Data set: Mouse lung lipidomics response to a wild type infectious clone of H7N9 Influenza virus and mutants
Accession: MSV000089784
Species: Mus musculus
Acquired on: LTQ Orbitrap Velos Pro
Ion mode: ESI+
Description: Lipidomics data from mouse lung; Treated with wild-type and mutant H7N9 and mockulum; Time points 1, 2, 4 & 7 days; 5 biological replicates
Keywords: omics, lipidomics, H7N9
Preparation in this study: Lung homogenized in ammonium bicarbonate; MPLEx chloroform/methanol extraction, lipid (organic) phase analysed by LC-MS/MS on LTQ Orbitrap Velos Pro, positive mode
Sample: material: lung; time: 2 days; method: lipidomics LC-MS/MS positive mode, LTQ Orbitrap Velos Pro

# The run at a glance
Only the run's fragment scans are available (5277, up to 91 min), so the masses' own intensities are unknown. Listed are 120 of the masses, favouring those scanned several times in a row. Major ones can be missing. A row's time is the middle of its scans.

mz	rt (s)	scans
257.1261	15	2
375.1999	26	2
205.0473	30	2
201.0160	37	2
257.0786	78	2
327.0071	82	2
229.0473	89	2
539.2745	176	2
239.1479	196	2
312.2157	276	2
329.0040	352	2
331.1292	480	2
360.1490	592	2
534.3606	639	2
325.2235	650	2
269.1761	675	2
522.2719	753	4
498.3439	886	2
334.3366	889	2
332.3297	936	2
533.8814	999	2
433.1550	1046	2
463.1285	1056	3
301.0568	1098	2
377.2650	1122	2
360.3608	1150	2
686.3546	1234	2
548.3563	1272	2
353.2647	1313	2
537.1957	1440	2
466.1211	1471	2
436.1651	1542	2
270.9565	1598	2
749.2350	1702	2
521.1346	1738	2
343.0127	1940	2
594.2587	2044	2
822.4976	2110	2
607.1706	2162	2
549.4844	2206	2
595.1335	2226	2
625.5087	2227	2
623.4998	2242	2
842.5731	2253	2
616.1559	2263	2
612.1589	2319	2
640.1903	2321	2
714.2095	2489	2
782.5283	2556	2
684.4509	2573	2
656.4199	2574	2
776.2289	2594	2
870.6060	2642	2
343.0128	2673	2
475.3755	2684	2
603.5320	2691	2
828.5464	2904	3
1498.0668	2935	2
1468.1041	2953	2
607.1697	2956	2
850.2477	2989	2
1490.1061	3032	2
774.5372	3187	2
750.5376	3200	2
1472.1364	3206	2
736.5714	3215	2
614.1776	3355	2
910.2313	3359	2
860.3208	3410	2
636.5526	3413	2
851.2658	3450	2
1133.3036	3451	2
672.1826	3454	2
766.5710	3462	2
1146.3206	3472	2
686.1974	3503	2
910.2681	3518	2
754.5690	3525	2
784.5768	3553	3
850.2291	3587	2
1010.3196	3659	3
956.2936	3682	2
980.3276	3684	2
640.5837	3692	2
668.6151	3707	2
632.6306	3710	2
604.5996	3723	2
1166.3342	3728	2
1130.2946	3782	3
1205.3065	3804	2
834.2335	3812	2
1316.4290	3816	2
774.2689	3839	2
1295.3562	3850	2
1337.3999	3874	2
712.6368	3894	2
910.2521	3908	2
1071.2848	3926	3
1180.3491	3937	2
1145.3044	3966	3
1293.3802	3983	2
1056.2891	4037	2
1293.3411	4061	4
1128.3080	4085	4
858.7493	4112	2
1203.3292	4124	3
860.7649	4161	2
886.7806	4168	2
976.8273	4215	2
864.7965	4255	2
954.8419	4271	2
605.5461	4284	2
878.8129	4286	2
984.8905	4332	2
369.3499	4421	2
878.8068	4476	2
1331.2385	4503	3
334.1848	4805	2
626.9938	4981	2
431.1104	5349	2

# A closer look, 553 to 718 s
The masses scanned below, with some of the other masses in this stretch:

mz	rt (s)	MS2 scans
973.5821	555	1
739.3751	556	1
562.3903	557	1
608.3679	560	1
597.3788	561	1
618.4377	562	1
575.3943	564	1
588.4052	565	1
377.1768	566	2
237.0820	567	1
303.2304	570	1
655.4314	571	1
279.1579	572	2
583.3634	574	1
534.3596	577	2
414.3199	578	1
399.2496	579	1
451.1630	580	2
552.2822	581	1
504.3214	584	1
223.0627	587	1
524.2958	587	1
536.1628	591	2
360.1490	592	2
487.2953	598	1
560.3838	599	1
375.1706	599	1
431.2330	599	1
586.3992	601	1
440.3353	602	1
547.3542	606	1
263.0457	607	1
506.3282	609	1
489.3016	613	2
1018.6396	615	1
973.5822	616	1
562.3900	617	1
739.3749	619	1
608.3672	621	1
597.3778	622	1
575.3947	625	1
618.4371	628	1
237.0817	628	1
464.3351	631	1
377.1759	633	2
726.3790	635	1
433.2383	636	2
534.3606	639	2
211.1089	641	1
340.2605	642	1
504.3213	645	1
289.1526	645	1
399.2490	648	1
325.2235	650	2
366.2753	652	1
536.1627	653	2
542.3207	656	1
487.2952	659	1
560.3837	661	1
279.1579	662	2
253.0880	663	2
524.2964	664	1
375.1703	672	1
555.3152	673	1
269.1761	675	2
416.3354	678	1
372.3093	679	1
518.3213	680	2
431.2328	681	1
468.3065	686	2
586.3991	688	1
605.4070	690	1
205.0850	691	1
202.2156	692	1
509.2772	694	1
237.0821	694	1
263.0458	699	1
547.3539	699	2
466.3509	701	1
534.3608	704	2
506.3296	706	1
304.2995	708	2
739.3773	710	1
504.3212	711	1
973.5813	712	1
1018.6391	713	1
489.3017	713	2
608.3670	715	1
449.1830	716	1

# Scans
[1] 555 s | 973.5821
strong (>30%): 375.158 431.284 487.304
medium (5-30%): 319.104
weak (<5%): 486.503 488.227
Tentative composition C58H87O8P2+. This ion alone may not settle the call.
Peak assignments:
- 375.158 C24H23O4+
- 319.104 C10H25O7P2+

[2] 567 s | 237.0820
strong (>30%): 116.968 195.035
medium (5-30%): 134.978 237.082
Reads as inorganic or metal-containing ion.

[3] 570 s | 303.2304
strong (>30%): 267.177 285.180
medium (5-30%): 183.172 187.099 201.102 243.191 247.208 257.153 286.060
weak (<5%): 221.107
Tentative composition C20H31O2+. This scan alone may not settle the call. Some main peaks are unassigned, so the spectrum may be mixed.

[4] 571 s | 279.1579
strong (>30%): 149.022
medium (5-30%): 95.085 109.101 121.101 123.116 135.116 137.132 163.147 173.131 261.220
Likely formula C16H22O4 ([M+H]+, ion C16H23O4+). This scan alone may not settle the call.
Ranked candidates for C16H22O4 [M+H]+:
- 28% Dibutyl phthalate, CCCCOC(=O)c1ccccc1C(=O)OCCCC
- 8% Diisobutyl phthalate, CC(C)COC(=O)c1ccccc1C(=O)OCC(C)C
- 3% MEHP, CCCCC(CC)COC(=O)c1ccccc1C(=O)O
- 61% other
Peak assignments:
- 173.131 C13H17+ (loss of C3H6O4)
- 149.022 C8H5O3+ (loss of C8H18O)
- 137.132 C10H17+ (loss of C6H6O4)
- 135.116 C10H15+ (loss of C6H8O4)
- 123.116 C9H15+ (loss of C7H8O4)
- 121.101 C9H13+ (loss of C7H10O4)
- 109.101 C8H13+ (loss of C8H10O4)
- 95.085 C7H11+ (loss of C9H12O4)

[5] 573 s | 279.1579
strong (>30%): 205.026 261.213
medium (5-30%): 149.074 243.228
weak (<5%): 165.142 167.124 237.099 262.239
The ion is C16H23O4+. This scan alone may not settle the call. Some main peaks are unassigned, so the spectrum may be mixed.

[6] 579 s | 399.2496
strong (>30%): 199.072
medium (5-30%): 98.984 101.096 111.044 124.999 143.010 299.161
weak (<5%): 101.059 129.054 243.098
Formula C18H39O7P, ion [M+H]+. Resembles Tri(butoxyethyl)phosphate (O(CCCC)CCOP(=O)(OCCOCCCC)OCCOCCCC) but not peak for peak; possibly an isomer.
Peak assignments:
- 299.161 C12H28O6P+ (loss of C6H12O)
- 243.098 C8H20O6P+ (loss of C10H20O)
- 199.072 C6H16O5P+
- 143.010 C2H8O5P+
- 124.999 C2H6O4P+

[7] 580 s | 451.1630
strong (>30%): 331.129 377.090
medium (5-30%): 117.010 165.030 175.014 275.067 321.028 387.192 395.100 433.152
Losses from the precursor: H2O to 433.152, C4H8 to 395.100. Formula candidates: C19H33O8P2+, score 0.41. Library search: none.

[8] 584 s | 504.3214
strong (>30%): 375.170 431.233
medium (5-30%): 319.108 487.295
Tentative composition C29H47NO4P+.
Ranked candidates for C29H43O4P [M+NH4]+:
- 46% CC(C)(C)c1cc2c(c(C(C)(C)C)c1)OP(=O)(O)Oc1c(cc(C(C)(C)C)cc1C(C)(C)C)C2
- 54% other
Peak assignments:
- 487.295 C29H44O4P+ (loss of NH3)
- 431.233 C25H36O4P+ (loss of C4H11N)
- 375.170 C21H28O4P+ (loss of C8H19N)
- 319.108 C17H20O4P+ (loss of C12H27N)

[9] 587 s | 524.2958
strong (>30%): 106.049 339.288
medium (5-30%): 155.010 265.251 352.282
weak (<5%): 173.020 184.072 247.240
[M+H]+ of LPS 18:1, C24H46NO9P.
Peak assignments:
- 352.282 C21H38NO3+ (loss of C3H9O6P)
- 339.288 C21H39O3+ (loss of C3H8NO6P)
- 265.251 C18H33O+
- 173.020 C3H10O6P+
- 155.010 C3H8O5P+
- 106.049 C3H8NO3+

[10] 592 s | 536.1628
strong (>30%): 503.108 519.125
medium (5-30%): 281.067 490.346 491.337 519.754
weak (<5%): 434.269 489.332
Reads as siloxane background ion. This scan alone may not settle the call.

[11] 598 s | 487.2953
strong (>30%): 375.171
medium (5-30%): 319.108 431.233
Likely formula C29H43O4P ([M+H]+, ion C29H44O4P+). Likely class: Organic phosphoric acids and derivatives.
Ranked candidates for C29H43O4P [M+H]+:
- 52% CC(C)(C)c1cc2c(c(C(C)(C)C)c1)OP(=O)(O)Oc1c(cc(C(C)(C)C)cc1C(C)(C)C)C2
- 4% CC(C)(C)c1ccc2c(C(C)(C)C)c1Cc1c(C(C)(C)C)ccc(c1C(C)(C)C)OP(=O)(O)O2
- 4% COP1(=O)Oc2c(cc(C(C)(C)C)cc2C(C)(C)C)-c2cc(C(C)(C)C)cc(C(C)(C)C)c2O1
- 4% CC(C)(C)c1cc2c(c(C(C)(C)C)c1)Cc1c(cc(C(C)(C)C)cc1C(C)(C)C)OP(=O)(O)O2
- 36% other
Peak assignments:
- 431.233 C25H36O4P+ (loss of C4H8)
- 375.171 C21H28O4P+ (loss of C8H16)
- 319.108 C17H20O4P+ (loss of C12H24)

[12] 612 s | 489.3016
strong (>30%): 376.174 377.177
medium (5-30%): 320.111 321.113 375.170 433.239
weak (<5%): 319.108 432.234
Tentative composition C29H44O4P+. What was isolated is the M+2 isotope of that ion.

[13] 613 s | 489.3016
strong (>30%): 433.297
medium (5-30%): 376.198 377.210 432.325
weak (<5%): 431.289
Tentative composition C29H44O4P+. What was isolated is the M+2 isotope of that ion.

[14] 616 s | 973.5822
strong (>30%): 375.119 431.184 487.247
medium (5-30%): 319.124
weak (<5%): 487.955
Tentative composition C58H87O8P2+. This ion alone may not settle the call.
Peak assignments:
- 487.247 C31H35O5+
- 431.184 C27H27O5+

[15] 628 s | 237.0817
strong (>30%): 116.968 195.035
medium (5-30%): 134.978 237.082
Reads as inorganic or metal-containing ion.

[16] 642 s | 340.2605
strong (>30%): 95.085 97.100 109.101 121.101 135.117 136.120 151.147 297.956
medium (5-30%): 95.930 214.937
Tentative composition C23H34NO+.
Peak assignments:
- 151.147 C11H19+ (loss of C12H15NO)
- 135.117 C10H15+
- 121.101 C9H13+
- 109.101 C8H13+
- 97.100 C7H13+
- 95.085 C7H11+

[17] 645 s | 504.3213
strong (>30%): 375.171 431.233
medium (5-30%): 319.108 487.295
Tentative composition C29H47NO4P+.
Ranked candidates for C29H43O4P [M+NH4]+:
- 46% CC(C)(C)c1cc2c(c(C(C)(C)C)c1)OP(=O)(O)Oc1c(cc(C(C)(C)C)cc1C(C)(C)C)C2
- 54% other
Peak assignments:
- 487.295 C29H44O4P+ (loss of NH3)
- 431.233 C25H36O4P+ (loss of C4H11N)
- 375.171 C21H28O4P+ (loss of C8H19N)
- 319.108 C17H20O4P+ (loss of C12H27N)

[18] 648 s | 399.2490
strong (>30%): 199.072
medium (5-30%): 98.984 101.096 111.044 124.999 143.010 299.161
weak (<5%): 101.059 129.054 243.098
Formula C18H39O7P, ion [M+H]+. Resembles Tri(butoxyethyl)phosphate (C(COCCCC)OP(=O)(OCCOCCCC)OCCOCCCC) but not peak for peak; possibly an isomer. Compound class: Organic acids and derivatives > Organic phosphoric acids and derivatives.
Peak assignments:
- 299.161 C12H28O6P+ (loss of C6H12O)
- 243.098 C8H20O6P+ (loss of C10H20O)
- 199.072 C6H16O5P+
- 143.010 C2H8O5P+
- 124.999 C2H6O4P+
- 101.096 C6H13O+
- 98.984 H4O4P+

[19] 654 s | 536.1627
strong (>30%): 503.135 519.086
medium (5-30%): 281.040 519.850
Reads as siloxane background ion. This scan alone may not settle the call.

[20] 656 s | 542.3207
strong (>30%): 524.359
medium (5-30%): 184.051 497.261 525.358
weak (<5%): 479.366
The ion is C28H49NO7P+. This scan alone may not settle the call. Some main peaks are unassigned, so the spectrum may be mixed.

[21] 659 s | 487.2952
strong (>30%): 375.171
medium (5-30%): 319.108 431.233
Likely formula C29H43O4P ([M+H]+, ion C29H44O4P+). Likely class: Organic phosphoric acids and derivatives.
Ranked candidates for C29H43O4P [M+H]+:
- 52% CC(C)(C)c1cc2c(c(C(C)(C)C)c1)OP(=O)(O)Oc1c(cc(C(C)(C)C)cc1C(C)(C)C)C2
- 4% CC(C)(C)c1ccc2c(C(C)(C)C)c1Cc1c(C(C)(C)C)ccc(c1C(C)(C)C)OP(=O)(O)O2
- 4% COP1(=O)Oc2c(cc(C(C)(C)C)cc2C(C)(C)C)-c2cc(C(C)(C)C)cc(C(C)(C)C)c2O1
- 4% CC(C)(C)c1cc2c(c(C(C)(C)C)c1)Cc1c(cc(C(C)(C)C)cc1C(C)(C)C)OP(=O)(O)O2
- 36% other
Peak assignments:
- 431.233 C25H36O4P+ (loss of C4H8)
- 375.171 C21H28O4P+ (loss of C8H16)
- 319.108 C17H20O4P+ (loss of C12H24)

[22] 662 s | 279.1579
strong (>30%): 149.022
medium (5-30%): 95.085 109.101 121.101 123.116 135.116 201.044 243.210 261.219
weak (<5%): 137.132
Likely formula C16H22O4 ([M+H]+, ion C16H23O4+). Likely class: Benzene and substituted derivatives.
Peak assignments:
- 149.022 C8H5O3+ (loss of C8H18O)
- 137.132 C10H17+ (loss of C6H6O4)
- 135.116 C10H15+ (loss of C6H8O4)
- 123.116 C9H15+ (loss of C7H8O4)
- 121.101 C9H13+ (loss of C7H10O4)
- 109.101 C8H13+ (loss of C8H10O4)
- 95.085 C7H11+ (loss of C9H12O4)

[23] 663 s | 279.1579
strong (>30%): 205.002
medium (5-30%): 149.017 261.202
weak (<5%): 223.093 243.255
The ion is C16H23O4+. This scan alone may not settle the call. Some main peaks are unassigned, so the spectrum may be mixed.

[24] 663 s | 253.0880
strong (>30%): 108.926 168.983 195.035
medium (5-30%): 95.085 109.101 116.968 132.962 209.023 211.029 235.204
Small ions: 109.101 C8H13+, 95.085 C7H11+. No confident formula. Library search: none.

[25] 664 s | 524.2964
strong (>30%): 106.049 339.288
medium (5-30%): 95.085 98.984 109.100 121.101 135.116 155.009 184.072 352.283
[M+H]+ of LPS 18:1, C24H46NO9P.
Peak assignments:
- 352.283 C21H38NO3+ (loss of C3H9O6P)
- 339.288 C21H39O3+ (loss of C3H8NO6P)
- 184.072 C5H15NO4P+
- 155.009 C3H8O5P+
- 135.116 C10H15+
- 121.101 C9H13+
- 109.100 C8H13+
- 106.049 C3H8NO3+
- 98.984 H4O4P+
- 95.085 C7H11+

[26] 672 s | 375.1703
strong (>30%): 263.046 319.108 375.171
Losses from the precursor: C4H8 to 319.108. Formula candidates: C21H28O4P+, score 0.57; C22H28ClO3+, score 0.09. The first would be C21H27O4P as [M+H]+. Under C21H28O4P+: fragments: 319.108 C17H20O4P+, 263.046 C13H12O4P+. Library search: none.

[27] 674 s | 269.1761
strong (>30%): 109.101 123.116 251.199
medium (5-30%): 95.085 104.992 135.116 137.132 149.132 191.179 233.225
Small ions: 149.132 C11H17+, 137.132 C10H17+, 135.116 C10H15+, 123.116 C9H15+, 109.101 C8H13+, 95.085 C7H11+. No confident formula. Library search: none.

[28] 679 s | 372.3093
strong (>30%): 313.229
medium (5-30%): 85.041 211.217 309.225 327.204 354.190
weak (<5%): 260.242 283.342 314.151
Tentative composition C21H42NO4+. Some main peaks are unassigned, so the spectrum may be mixed.

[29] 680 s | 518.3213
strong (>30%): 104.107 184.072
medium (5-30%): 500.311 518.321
Likely formula C26H48NO7P ([M+H]+, ion C26H49NO7P+). Likely class: Glycerophospholipids.
Peak assignments:
- 518.321 precursor
- 500.311 C26H47NO6P+ (loss of H2O)
- 184.072 C5H15NO4P+
- 104.107 C5H14NO+

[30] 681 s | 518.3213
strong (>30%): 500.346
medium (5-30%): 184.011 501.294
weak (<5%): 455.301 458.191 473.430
The ion is C26H49NO7P+. This scan alone may not settle the call. Some main peaks are unassigned, so the spectrum may be mixed.

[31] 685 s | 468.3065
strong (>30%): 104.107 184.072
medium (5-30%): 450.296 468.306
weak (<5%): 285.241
lysophosphatidylcholine; LPC 14:0; C22H46NO7P; [M+H]+. The spectrum gives chain length, not branching or attachment site.
Peak assignments:
- 468.306 precursor
- 450.296 C22H45NO6P+ (loss of H2O)
- 184.072 C5H15NO4P+
- 104.107 C5H14NO+

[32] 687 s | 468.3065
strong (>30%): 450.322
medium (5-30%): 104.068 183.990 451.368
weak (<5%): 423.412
Tentative composition C22H47NO7P+. This scan alone may not settle the call. Some main peaks are unassigned, so the spectrum may be mixed.

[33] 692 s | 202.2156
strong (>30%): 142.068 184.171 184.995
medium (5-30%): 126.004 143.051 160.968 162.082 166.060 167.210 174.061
Tentative composition C12H28NO+. Some main peaks are unassigned, so the spectrum may be mixed.

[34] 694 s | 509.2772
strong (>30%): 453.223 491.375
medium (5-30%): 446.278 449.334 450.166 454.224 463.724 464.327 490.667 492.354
Tentative composition C29H43NaO4P+. This ion alone may not settle the call.

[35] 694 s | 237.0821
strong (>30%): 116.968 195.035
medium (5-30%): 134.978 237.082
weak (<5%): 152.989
Reads as inorganic or metal-containing ion.

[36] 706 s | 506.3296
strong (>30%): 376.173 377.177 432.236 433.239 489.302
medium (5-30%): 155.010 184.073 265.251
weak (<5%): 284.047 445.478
Losses from the precursor: NH3 to 489.302. Formula candidates: C25H48NO9+, score 0.77. The first would be C25H44O9 as [M+NH4]+. Under C25H48NO9+: assigned ions: 489.302 C25H45O9+, 433.239 C21H37O9+, 377.177 C17H29O9+, 265.251 C18H33O+. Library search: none.

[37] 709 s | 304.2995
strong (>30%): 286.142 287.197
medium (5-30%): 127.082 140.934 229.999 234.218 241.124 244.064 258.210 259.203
The ion is C21H38N+. This scan alone may not settle the call. Some main peaks are unassigned, so the spectrum may be mixed.

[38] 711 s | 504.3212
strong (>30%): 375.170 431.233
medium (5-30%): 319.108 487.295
Tentative composition C29H47NO4P+.
Ranked candidates for C29H43O4P [M+NH4]+:
- 46% CC(C)(C)c1cc2c(c(C(C)(C)C)c1)OP(=O)(O)Oc1c(cc(C(C)(C)C)cc1C(C)(C)C)C2
- 54% other
Peak assignments:
- 487.295 C29H44O4P+ (loss of NH3)
- 431.233 C25H36O4P+ (loss of C4H11N)
- 375.170 C21H28O4P+ (loss of C8H19N)
- 319.108 C17H20O4P+ (loss of C12H27N)

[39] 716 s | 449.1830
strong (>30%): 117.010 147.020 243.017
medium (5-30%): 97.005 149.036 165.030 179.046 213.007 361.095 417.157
Tentative composition C20H35O7P2+.
Peak assignments:
- 417.157 C19H31O6P2+ (loss of CH4O)
- 361.095 C15H23O6P2+ (loss of C5H12O)
- 243.017 C6H13O6P2+
- 213.007 C5H11O5P2+
- 179.046 C6H12O4P+
- 165.030 C5H10O4P+
- 149.036 C5H10O3P+
- 147.020 C5H8O3P+
- 97.005 CH6O3P+

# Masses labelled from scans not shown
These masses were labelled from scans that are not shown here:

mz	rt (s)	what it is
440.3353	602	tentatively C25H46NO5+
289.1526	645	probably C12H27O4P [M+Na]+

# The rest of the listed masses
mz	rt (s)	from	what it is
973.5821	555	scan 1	tentatively C58H87O8P2+
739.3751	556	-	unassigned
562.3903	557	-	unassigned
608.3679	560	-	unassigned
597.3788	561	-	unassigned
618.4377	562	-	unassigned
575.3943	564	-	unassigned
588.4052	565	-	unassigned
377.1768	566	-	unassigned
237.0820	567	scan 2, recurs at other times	probably an inorganic or metal-containing ion (perhaps background, or a peak's tail)
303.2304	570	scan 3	tentatively C20H31O2+ (the spectrum may be mixed)
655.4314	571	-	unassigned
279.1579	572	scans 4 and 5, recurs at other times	probably C16H22O4 [M+H]+ (perhaps background, or a peak's tail)
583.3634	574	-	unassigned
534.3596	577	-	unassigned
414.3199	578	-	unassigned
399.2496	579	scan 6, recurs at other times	tentatively Tri(butoxyethyl)phosphate or an isomer, C18H39O7P [M+H]+, usually a lab contaminant (perhaps background, or a peak's tail)
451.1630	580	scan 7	unassigned
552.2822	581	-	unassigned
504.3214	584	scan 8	tentatively C29H47NO4P+
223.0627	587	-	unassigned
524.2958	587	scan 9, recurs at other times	LPS 18:1, C24H46NO9P [M+H]+ (perhaps background, or a peak's tail)
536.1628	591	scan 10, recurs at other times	probably a siloxane background ion (perhaps background, or a peak's tail)
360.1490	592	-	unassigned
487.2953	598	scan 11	probably C29H43O4P [M+H]+
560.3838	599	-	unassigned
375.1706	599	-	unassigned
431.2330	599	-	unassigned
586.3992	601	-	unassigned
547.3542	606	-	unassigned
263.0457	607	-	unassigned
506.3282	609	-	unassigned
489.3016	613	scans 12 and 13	perhaps an isotope peak of C29H44O4P+
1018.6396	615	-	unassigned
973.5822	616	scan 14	tentatively C58H87O8P2+
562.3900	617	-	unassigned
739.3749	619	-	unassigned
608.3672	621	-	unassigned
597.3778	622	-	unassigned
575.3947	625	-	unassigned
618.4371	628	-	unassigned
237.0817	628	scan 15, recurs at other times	probably an inorganic or metal-containing ion (perhaps background, or a peak's tail)
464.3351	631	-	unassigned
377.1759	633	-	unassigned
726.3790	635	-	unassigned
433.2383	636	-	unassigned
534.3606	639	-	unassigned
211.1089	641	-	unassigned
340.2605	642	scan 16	tentatively C23H34NO+
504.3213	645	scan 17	tentatively C29H47NO4P+
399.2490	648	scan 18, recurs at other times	tentatively Tri(butoxyethyl)phosphate or an isomer, C18H39O7P [M+H]+, usually a lab contaminant (perhaps background, or a peak's tail)
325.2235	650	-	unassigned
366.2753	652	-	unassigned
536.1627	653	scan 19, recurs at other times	probably a siloxane background ion (perhaps background, or a peak's tail)
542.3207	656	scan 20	probably C28H49NO7P+ (the spectrum may be mixed)
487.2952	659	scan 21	probably C29H43O4P [M+H]+
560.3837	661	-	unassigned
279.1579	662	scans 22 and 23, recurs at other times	probably C16H22O4 [M+H]+ (perhaps background, or a peak's tail)
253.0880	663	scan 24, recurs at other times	unassigned (perhaps background, or a peak's tail)
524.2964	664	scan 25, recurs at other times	LPS 18:1, C24H46NO9P [M+H]+ (perhaps background, or a peak's tail)
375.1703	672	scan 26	unassigned
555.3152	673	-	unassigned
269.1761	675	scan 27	unassigned
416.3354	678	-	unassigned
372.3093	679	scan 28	tentatively C21H42NO4+ (the spectrum may be mixed)
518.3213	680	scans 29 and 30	probably C26H48NO7P [M+H]+
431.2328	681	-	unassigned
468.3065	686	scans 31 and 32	LPC 14:0, C22H46NO7P [M+H]+
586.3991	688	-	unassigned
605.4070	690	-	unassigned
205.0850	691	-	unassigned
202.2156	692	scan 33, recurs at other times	tentatively C12H28NO+ (the spectrum may be mixed) (perhaps background, or a peak's tail)
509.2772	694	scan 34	tentatively C29H43NaO4P+
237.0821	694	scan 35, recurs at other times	probably an inorganic or metal-containing ion (perhaps background, or a peak's tail)
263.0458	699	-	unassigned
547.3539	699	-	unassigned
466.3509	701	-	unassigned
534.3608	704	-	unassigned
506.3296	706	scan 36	unassigned
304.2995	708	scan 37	probably C21H38N+ (the spectrum may be mixed)
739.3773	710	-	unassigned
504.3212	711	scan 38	tentatively C29H47NO4P+
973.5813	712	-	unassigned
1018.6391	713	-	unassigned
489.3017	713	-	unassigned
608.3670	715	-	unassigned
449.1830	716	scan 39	tentatively C20H35O7P2+